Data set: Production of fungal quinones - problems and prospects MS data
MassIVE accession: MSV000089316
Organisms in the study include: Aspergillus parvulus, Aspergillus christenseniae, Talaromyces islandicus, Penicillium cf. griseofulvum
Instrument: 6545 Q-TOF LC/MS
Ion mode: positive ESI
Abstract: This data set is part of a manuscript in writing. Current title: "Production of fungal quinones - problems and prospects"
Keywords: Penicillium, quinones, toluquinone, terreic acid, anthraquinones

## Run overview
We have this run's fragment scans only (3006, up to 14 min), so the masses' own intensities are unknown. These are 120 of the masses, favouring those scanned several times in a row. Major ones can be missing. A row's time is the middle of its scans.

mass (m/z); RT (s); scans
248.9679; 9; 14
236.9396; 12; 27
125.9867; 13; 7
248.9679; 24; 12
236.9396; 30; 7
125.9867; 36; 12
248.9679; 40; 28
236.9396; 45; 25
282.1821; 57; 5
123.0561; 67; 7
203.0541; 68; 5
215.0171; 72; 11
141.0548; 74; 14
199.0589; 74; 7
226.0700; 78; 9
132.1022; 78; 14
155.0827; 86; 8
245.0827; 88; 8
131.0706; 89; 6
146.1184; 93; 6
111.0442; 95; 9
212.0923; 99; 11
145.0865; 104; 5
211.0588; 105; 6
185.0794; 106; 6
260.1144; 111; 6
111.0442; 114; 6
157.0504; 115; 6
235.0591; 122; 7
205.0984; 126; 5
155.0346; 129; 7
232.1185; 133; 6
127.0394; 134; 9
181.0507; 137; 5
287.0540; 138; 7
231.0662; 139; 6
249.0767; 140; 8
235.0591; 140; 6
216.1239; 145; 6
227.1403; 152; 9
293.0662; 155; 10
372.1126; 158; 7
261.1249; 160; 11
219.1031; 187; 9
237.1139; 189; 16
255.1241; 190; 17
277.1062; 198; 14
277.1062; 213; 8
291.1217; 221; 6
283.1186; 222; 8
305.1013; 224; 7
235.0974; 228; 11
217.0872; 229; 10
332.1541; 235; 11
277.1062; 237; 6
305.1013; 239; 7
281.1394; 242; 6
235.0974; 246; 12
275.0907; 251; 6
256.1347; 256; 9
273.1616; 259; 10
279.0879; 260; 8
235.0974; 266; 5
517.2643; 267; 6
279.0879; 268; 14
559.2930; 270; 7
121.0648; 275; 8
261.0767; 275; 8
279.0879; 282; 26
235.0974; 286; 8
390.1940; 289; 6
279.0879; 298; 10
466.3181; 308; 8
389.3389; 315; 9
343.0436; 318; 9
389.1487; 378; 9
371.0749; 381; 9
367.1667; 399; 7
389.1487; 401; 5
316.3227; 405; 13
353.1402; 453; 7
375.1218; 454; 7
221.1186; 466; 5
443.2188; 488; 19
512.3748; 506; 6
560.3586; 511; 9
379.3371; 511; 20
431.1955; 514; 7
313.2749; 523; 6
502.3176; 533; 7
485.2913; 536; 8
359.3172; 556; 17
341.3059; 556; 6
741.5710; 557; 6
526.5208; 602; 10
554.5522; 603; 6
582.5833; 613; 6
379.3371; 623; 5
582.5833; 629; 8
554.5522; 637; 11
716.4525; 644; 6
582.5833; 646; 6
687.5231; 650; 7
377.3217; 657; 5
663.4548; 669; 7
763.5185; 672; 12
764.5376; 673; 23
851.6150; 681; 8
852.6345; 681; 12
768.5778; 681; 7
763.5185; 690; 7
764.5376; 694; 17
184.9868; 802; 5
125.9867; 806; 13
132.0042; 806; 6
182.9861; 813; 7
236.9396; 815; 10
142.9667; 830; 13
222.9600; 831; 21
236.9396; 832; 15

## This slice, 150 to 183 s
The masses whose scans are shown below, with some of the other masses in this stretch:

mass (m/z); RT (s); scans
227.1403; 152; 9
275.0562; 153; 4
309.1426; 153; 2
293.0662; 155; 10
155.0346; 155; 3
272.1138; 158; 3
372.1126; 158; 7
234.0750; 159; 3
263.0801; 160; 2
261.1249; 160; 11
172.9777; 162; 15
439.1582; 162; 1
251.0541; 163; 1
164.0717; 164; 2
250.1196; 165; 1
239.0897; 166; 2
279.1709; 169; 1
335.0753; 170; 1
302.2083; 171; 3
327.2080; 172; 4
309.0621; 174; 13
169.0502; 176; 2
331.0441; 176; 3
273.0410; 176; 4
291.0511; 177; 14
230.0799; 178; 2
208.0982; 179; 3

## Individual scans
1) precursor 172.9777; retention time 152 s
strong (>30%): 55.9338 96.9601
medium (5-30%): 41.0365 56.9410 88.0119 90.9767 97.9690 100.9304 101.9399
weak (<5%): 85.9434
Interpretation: Reads as inorganic or metal-containing ion.

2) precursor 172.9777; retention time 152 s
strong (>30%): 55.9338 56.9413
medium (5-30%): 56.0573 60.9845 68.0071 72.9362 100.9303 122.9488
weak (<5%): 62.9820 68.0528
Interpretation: Reads as inorganic or metal-containing ion.

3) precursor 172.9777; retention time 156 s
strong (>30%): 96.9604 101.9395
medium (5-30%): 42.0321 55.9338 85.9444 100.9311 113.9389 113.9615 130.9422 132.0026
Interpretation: Reads as inorganic or metal-containing ion.

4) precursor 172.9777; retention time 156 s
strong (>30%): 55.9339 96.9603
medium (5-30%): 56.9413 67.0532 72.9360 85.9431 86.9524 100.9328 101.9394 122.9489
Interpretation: Reads as inorganic or metal-containing ion.

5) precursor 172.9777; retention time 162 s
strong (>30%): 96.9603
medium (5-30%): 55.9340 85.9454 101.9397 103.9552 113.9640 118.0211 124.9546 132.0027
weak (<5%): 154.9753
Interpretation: Reads as inorganic or metal-containing ion.

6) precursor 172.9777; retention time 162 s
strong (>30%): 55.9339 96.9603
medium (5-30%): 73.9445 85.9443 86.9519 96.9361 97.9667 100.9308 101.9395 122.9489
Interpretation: Reads as inorganic or metal-containing ion.

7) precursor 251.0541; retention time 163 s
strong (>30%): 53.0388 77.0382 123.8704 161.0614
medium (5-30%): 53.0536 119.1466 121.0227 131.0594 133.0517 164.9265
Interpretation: Fragments with one fitting formula: 131.0594 C8H7N2+, 77.0382 C6H5+, 53.0388 C4H5+. No formula scored well. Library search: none.

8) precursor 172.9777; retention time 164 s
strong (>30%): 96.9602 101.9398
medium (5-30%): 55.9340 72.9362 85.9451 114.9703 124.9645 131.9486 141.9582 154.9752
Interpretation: Reads as inorganic or metal-containing ion.

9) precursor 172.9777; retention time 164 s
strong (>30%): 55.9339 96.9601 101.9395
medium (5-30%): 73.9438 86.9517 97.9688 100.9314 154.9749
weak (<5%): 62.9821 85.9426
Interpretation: Reads as inorganic or metal-containing ion.

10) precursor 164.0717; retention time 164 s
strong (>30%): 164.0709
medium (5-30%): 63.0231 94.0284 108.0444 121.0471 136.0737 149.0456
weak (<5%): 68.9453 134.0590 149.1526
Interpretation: Tentative composition C9H10NO2+.
Peaks: 63.0231: C5H3+; 94.0284: C5H4NO+; 108.0444: C6H6NO+; 134.0590: C8H8NO+; 149.0456: C8H7NO2+•; 164.0709: C9H10NO2+ (precursor)

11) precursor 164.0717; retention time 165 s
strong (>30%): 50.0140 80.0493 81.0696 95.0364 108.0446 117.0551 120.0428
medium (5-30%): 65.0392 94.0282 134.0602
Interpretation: C9H10NO2+; most likely C9H9NO2 as [M+H]+. No structure assigned.
Peaks: 50.0140: C4H2+•; 65.0392: C5H5+; 80.0493: C5H6N+; 81.0696: C6H9+; 94.0282: C5H4NO+; 95.0364: C5H5NO+•; 108.0446: C6H6NO+; 134.0602: C8H8NO+

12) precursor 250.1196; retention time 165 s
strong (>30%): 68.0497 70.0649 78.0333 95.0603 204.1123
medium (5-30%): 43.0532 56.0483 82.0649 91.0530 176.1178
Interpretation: C12H16N3O3+; most likely C12H15N3O3 as [M+H]+. No structure assigned.
Peaks: 43.0532: C3H7+; 56.0483: C3H6N+; 68.0497: C4H6N+; 70.0649: C4H8N+; 78.0333: C5H4N+; 82.0649: C5H8N+; 91.0530: C7H7+; 95.0603: C5H7N2+; 176.1178: C10H14N3+; 204.1123: C11H14N3O+

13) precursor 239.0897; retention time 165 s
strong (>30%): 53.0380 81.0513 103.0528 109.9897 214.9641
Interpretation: Tentative composition C10H16NaO5+. A better scan would help confirm this. Some main peaks are unassigned, so the spectrum may be mixed.

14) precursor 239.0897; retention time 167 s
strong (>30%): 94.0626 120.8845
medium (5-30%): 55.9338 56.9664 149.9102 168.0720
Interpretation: Tentative composition C10H16NaO5+. A better scan would help confirm this. Some main peaks are unassigned, so the spectrum may be mixed.

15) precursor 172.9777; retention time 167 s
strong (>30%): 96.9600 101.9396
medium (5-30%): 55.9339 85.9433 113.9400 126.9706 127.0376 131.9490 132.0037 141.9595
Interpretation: Reads as inorganic or metal-containing ion.

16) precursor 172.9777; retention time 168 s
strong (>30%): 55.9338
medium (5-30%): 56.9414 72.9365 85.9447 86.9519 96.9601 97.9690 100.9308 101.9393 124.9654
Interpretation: Reads as inorganic or metal-containing ion.

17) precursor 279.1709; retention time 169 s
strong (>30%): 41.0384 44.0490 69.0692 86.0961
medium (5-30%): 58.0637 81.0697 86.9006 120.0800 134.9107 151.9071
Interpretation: H-Ile-Phe, CCC(C)C(N)C(=O)NC(Cc1ccccc1)C(=O)O or a close isomer (C15H22N2O3, [M+H]+). Likely class: Carboxylic acids and derivatives.
Peaks: 41.0384: C3H5+; 44.0490: C2H6N+; 69.0692: C5H9+; 81.0697: C6H9+; 86.0961: C5H12N+; 120.0800: C8H10N+

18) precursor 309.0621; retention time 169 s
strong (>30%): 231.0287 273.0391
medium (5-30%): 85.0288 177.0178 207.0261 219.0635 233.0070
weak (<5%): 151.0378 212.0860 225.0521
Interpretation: C14H13O8+; most likely C14H12O8 as [M+H]+. No structure assigned.
Peaks: 85.0288: C4H5O2+; 177.0178: C9H5O4+; 219.0635: C12H11O4+; 231.0287: C12H7O5+; 273.0391: C14H9O6+

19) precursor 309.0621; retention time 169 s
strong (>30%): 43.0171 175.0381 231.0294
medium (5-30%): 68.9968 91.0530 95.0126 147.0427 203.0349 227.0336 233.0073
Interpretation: C14H13O8+; most likely C14H12O8 as [M+H]+. No structure assigned.
Peaks: 43.0171: C2H3O+; 68.9968: C3HO2+; 91.0530: C7H7+; 95.0126: C5H3O2+; 147.0427: C9H7O2+; 175.0381: C10H7O3+; 227.0336: C13H7O4+; 231.0294: C12H7O5+
Ranked candidates for C14H12O8 [M+H]+: CC(=O)CC(O)c1coc2cc(O)c(O)c(C(=O)O)c2c1=O: 0.35; other: 0.65

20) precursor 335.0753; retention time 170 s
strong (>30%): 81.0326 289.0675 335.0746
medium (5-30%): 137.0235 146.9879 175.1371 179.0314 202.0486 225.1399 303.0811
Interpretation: Tentative composition C14H16NaO8+.
Peaks: 81.0326: C5H5O+; 137.0235: C7H5O3+; 179.0314: C7H8NaO4+; 289.0675: C13H14NaO6+; 335.0746: C14H16NaO8+ (precursor)

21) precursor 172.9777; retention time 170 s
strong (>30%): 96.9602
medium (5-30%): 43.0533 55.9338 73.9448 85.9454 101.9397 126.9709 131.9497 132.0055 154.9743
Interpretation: Reads as inorganic or metal-containing ion.

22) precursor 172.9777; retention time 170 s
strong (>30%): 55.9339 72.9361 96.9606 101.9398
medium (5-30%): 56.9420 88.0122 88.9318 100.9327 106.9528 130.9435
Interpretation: Reads as inorganic or metal-containing ion.

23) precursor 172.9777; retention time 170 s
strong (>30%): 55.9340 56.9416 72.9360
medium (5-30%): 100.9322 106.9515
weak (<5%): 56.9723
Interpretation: Reads as inorganic or metal-containing ion.

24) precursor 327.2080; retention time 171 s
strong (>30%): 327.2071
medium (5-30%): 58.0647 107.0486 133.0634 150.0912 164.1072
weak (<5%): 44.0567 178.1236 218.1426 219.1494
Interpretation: Ion formula C20H27N2O2+; adduct and structure open.
Peaks: 58.0647: C3H8N+; 107.0486: C7H7O+; 133.0634: C9H9O+; 150.0912: C9H12NO+; 164.1072: C10H14NO+; 219.1494: C13H19N2O+; 327.2071: C20H27N2O2+ (precursor)

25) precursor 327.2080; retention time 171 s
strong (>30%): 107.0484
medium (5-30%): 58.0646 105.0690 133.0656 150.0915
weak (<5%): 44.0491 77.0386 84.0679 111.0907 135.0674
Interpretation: [M+H]+ of C20H26N2O2; best candidate, uncertain: CN1CC(Cc2ccc(O)cc2)N(C)CC1Cc1ccc(O)cc1.
Peaks: 58.0646: C3H8N+; 105.0690: C8H9+; 107.0484: C7H7O+; 111.0907: C6H11N2+; 150.0915: C9H12NO+
Ranked candidates for C20H26N2O2 [M+H]+: CN1CC(Cc2ccc(O)cc2)N(C)CC1Cc1ccc(O)cc1: 0.64; other: 0.36

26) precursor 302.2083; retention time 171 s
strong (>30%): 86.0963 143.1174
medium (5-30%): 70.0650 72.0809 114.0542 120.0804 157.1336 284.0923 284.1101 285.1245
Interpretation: C14H28N3O4+; most likely C14H27N3O4 as [M+H]+. No structure assigned. A better scan would help confirm this.
Peaks: 70.0650: C4H8N+; 72.0809: C4H10N+; 86.0963: C5H12N+; 114.0542: C5H8NO2+; 120.0804: C8H10N+; 143.1174: C7H15N2O+; 157.1336: C8H17N2O+
Ranked candidates for C14H27N3O4 [M+H]+: Gly-Ile-Ile, CCC(C)C(NC(=O)C(NC(=O)CN)C(C)CC)C(=O)O: 0.11; other: 0.89

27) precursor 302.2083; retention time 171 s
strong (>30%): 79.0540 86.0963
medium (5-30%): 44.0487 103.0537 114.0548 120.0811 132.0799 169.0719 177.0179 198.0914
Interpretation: C14H28N3O4+; most likely C14H27N3O4 as [M+H]+. No structure assigned. A better scan would help confirm this.
Peaks: 44.0487: C2H6N+; 79.0540: C6H7+; 86.0963: C5H12N+; 103.0537: C8H7+; 114.0548: C5H8NO2+; 120.0811: C8H10N+; 132.0799: C9H10N+; 169.0719: C8H11NO3+•
Ranked candidates for C14H27N3O4 [M+H]+: Gly-Ile-Ile, CCC(C)C(NC(=O)C(NC(=O)CN)C(C)CC)C(=O)O: 0.11; other: 0.89

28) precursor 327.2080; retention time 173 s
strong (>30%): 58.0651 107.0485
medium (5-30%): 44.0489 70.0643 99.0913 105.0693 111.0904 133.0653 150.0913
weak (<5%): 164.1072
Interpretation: [M+H]+ of C20H26N2O2; best candidate, uncertain: CN1CC(Cc2ccc(O)cc2)N(C)CC1Cc1ccc(O)cc1.
Peaks: 44.0489: C2H6N+; 58.0651: C3H8N+; 70.0643: C4H8N+; 99.0913: C5H11N2+; 105.0693: C8H9+; 107.0485: C7H7O+; 111.0904: C6H11N2+; 133.0653: C9H9O+; 150.0913: C9H12NO+
Ranked candidates for C20H26N2O2 [M+H]+: CN1CC(Cc2ccc(O)cc2)N(C)CC1Cc1ccc(O)cc1: 0.64; other: 0.36

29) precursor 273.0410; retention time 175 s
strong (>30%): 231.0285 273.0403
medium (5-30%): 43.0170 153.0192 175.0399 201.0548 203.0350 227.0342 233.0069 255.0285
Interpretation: Comes out with scan 18, and together they fit one molecule, C14H12O8, as [M+H]+ there and [M+H-2H2O]+ here. That would make the ion C14H9O6+.
Peaks: 43.0170: C2H3O+; 201.0548: C12H9O3+; 227.0342: C13H7O4+; 231.0285: C12H7O5+; 273.0403: C14H9O6+ (precursor)

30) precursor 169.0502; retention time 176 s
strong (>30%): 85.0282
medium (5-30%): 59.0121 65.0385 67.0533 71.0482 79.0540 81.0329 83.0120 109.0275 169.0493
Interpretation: Ion formula C8H9O4+; adduct and structure open.
Peaks: 59.0121: C2H3O2+; 65.0385: C5H5+; 67.0533: C5H7+; 71.0482: C4H7O+; 79.0540: C6H7+; 81.0329: C5H5O+; 83.0120: C4H3O2+; 85.0282: C4H5O2+; 109.0275: C6H5O2+; 169.0493: C8H9O4+ (precursor)

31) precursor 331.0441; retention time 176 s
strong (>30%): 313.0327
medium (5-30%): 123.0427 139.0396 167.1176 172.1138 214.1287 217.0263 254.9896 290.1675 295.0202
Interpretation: Appears at about the same time as scan 18, and the two masses fit one molecule, C14H12O8, as [M+H]+ there and [M+Na]+ here. So this ion is probably C14H12NaO8+.
Peaks: 123.0427: C7H7O2+; 313.0327: C14H10NaO7+

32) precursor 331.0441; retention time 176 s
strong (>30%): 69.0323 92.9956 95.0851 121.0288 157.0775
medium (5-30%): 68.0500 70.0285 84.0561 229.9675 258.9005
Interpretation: Comes out with scan 18, and together they fit one molecule, C14H12O8, as [M+H]+ there and [M+Na]+ here. So this ion is probably C14H12NaO8+.

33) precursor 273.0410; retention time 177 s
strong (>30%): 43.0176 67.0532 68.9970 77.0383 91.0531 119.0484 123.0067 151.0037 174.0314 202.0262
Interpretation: Comes out with scan 18, and the two masses fit one molecule, C14H12O8, as [M+H]+ there and [M+H-2H2O]+ here. That would make the ion C14H9O6+.

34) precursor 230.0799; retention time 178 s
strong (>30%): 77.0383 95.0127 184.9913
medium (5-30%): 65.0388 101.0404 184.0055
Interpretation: [M+Na]+ of C11H13NO3; best candidate, uncertain: Toloxatone, Cc1cccc(N2CC(CO)OC2=O)c1. A better scan would help confirm this.
Peaks: 65.0388: C5H5+; 77.0383: C6H5+; 95.0127: C5H3O2+
Ranked candidates for C11H13NO3 [M+Na]+: Toloxatone, Cc1cccc(N2CC(CO)OC2=O)c1: 0.51; other: 0.49

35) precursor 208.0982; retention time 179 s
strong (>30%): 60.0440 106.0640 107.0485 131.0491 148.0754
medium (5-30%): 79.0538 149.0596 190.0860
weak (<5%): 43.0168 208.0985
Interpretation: Comes out with scan 34, and the two masses fit one molecule, C11H13NO3, as [M+Na]+ there and [M+H]+ here. Without that clue: [M+H]+ of C11H13NO3; best candidate, uncertain: 3-acetamido-3-phenylpropanoic acid, CC(=O)NC(CC(=O)O)c1ccccc1.
Peaks: 60.0440: C2H6NO+; 79.0538: C6H7+; 106.0640: C7H8N+; 107.0485: C7H7O+; 131.0491: C9H7O+; 148.0754: C9H10NO+; 149.0596: C9H9O2+; 190.0860: C11H12NO2+; 208.0985: C11H14NO3+ (precursor)
Ranked candidates for C11H13NO3 [M+H]+: 3-acetamido-3-phenylpropanoic acid, CC(=O)NC(CC(=O)O)c1ccccc1: 0.63; other: 0.37

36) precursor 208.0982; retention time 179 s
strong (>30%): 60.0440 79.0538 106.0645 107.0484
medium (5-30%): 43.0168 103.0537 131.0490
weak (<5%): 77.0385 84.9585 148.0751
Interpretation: Appears at about the same time as scan 34, and together they fit one molecule, C11H13NO3, as [M+Na]+ there and [M+H]+ here. Without that clue: Likely 3-acetamido-3-phenylpropanoic acid, CC(=O)NC(CC(=O)O)c1ccccc1 (C11H13NO3, [M+H]+). Likely class: Phenylpropanoic acids.
Peaks: 43.0168: C2H3O+; 60.0440: C2H6NO+; 77.0385: C6H5+ phenyl; 79.0538: C6H7+ (*c1ccccc1); 103.0537: C8H7+; 106.0645: C7H8N+; 107.0484: C7H7O+; 131.0490: C9H7O+
Ranked candidates for C11H13NO3 [M+H]+: 3-acetamido-3-phenylpropanoic acid, CC(=O)NC(CC(=O)O)c1ccccc1: 0.76; other: 0.24

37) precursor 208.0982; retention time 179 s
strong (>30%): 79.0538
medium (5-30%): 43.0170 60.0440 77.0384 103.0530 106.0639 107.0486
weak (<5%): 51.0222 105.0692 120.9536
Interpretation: Comes out with scan 34, and together they fit one molecule, C11H13NO3, as [M+Na]+ there and [M+H]+ here. Without that clue: [M+H]+ of C11H13NO3; best candidate, uncertain: 3-acetamido-3-phenylpropanoic acid, CC(=O)NC(CC(=O)O)c1ccccc1.
Peaks: 43.0170: C2H3O+; 60.0440: C2H6NO+; 77.0384: C6H5+; 79.0538: C6H7+; 103.0530: C8H7+; 106.0639: C7H8N+; 107.0486: C7H7O+
Ranked candidates for C11H13NO3 [M+H]+: 3-acetamido-3-phenylpropanoic acid, CC(=O)NC(CC(=O)O)c1ccccc1: 0.61; other: 0.39

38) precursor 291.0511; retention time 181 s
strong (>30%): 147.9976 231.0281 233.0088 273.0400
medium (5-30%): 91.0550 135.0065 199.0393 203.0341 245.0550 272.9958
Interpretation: Tentative composition C14H11O7+.
Peaks: 199.0393: C12H7O3+; 203.0341: C11H7O4+; 231.0281: C12H7O5+; 273.0400: C14H9O6+
Ranked candidates for C14H10O7 [M+H]+: Penialidin C, CC1=Cc2oc3c(C(=O)O)c(O)c(O)cc3c(=O)c2CO1: 0.13; other: 0.87

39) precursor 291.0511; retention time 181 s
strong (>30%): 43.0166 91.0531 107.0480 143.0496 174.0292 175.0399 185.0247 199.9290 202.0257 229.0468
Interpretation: Ion formula C14H11O7+; adduct and structure open. A better scan would help confirm this.

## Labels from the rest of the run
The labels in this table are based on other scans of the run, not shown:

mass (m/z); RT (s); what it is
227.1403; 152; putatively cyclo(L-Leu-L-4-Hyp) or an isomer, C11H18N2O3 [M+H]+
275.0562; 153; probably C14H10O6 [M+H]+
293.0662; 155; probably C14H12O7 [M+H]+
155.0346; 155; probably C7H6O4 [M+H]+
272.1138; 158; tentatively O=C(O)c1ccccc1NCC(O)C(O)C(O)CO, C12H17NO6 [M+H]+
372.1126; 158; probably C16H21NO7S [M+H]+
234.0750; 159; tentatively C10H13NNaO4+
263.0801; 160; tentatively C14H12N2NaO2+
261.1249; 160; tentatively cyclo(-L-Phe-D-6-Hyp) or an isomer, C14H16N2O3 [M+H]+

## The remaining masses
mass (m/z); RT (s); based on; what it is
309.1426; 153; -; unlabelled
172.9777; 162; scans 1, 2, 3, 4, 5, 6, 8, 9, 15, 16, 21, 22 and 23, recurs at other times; probably an inorganic or metal-containing ion (perhaps background, or a peak's tail)
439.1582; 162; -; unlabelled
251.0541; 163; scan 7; unlabelled
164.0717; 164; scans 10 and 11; probably C9H9NO2 [M+H]+
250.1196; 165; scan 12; probably C12H15N3O3 [M+H]+
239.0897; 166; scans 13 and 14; tentatively C10H16NaO5+ (the spectrum may be mixed)
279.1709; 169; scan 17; H-Ile-Phe or an isomer, C15H22N2O3 [M+H]+
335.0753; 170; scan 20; tentatively C14H16NaO8+
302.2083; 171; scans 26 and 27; probably C14H27N3O4 [M+H]+
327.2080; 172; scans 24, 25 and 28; tentatively CN1CC(Cc2ccc(O)cc2)N(C)CC1Cc1ccc(O)cc1, C20H26N2O2 [M+H]+
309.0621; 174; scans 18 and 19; probably C14H12O8 [M+H]+
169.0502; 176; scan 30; C8H9O4+
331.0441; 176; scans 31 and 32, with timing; probably [M+Na]+ of the molecule that gives 309.0621 (C14H12O8)
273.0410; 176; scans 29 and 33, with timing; probably [M+H-2H2O]+ of the molecule that gives 309.0621 (C14H12O8)
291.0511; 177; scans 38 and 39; tentatively C14H11O7+
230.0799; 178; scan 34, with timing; tentatively Toloxatone, C11H13NO3 [M+Na]+, though it may just be [M+Na]+ of the molecule that gives 208.0982 (likely 3-acetamido-3-phenylpropanoic acid)
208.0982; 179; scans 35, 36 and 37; likely 3-acetamido-3-phenylpropanoic acid, C11H13NO3 [M+H]+

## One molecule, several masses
- At 174 s, 3 masses probably come from one molecule, C14H12O8: 309.0621 [M+H]+, 331.0441 [M+Na]+ and 273.0410 [M+H-2H2O]+.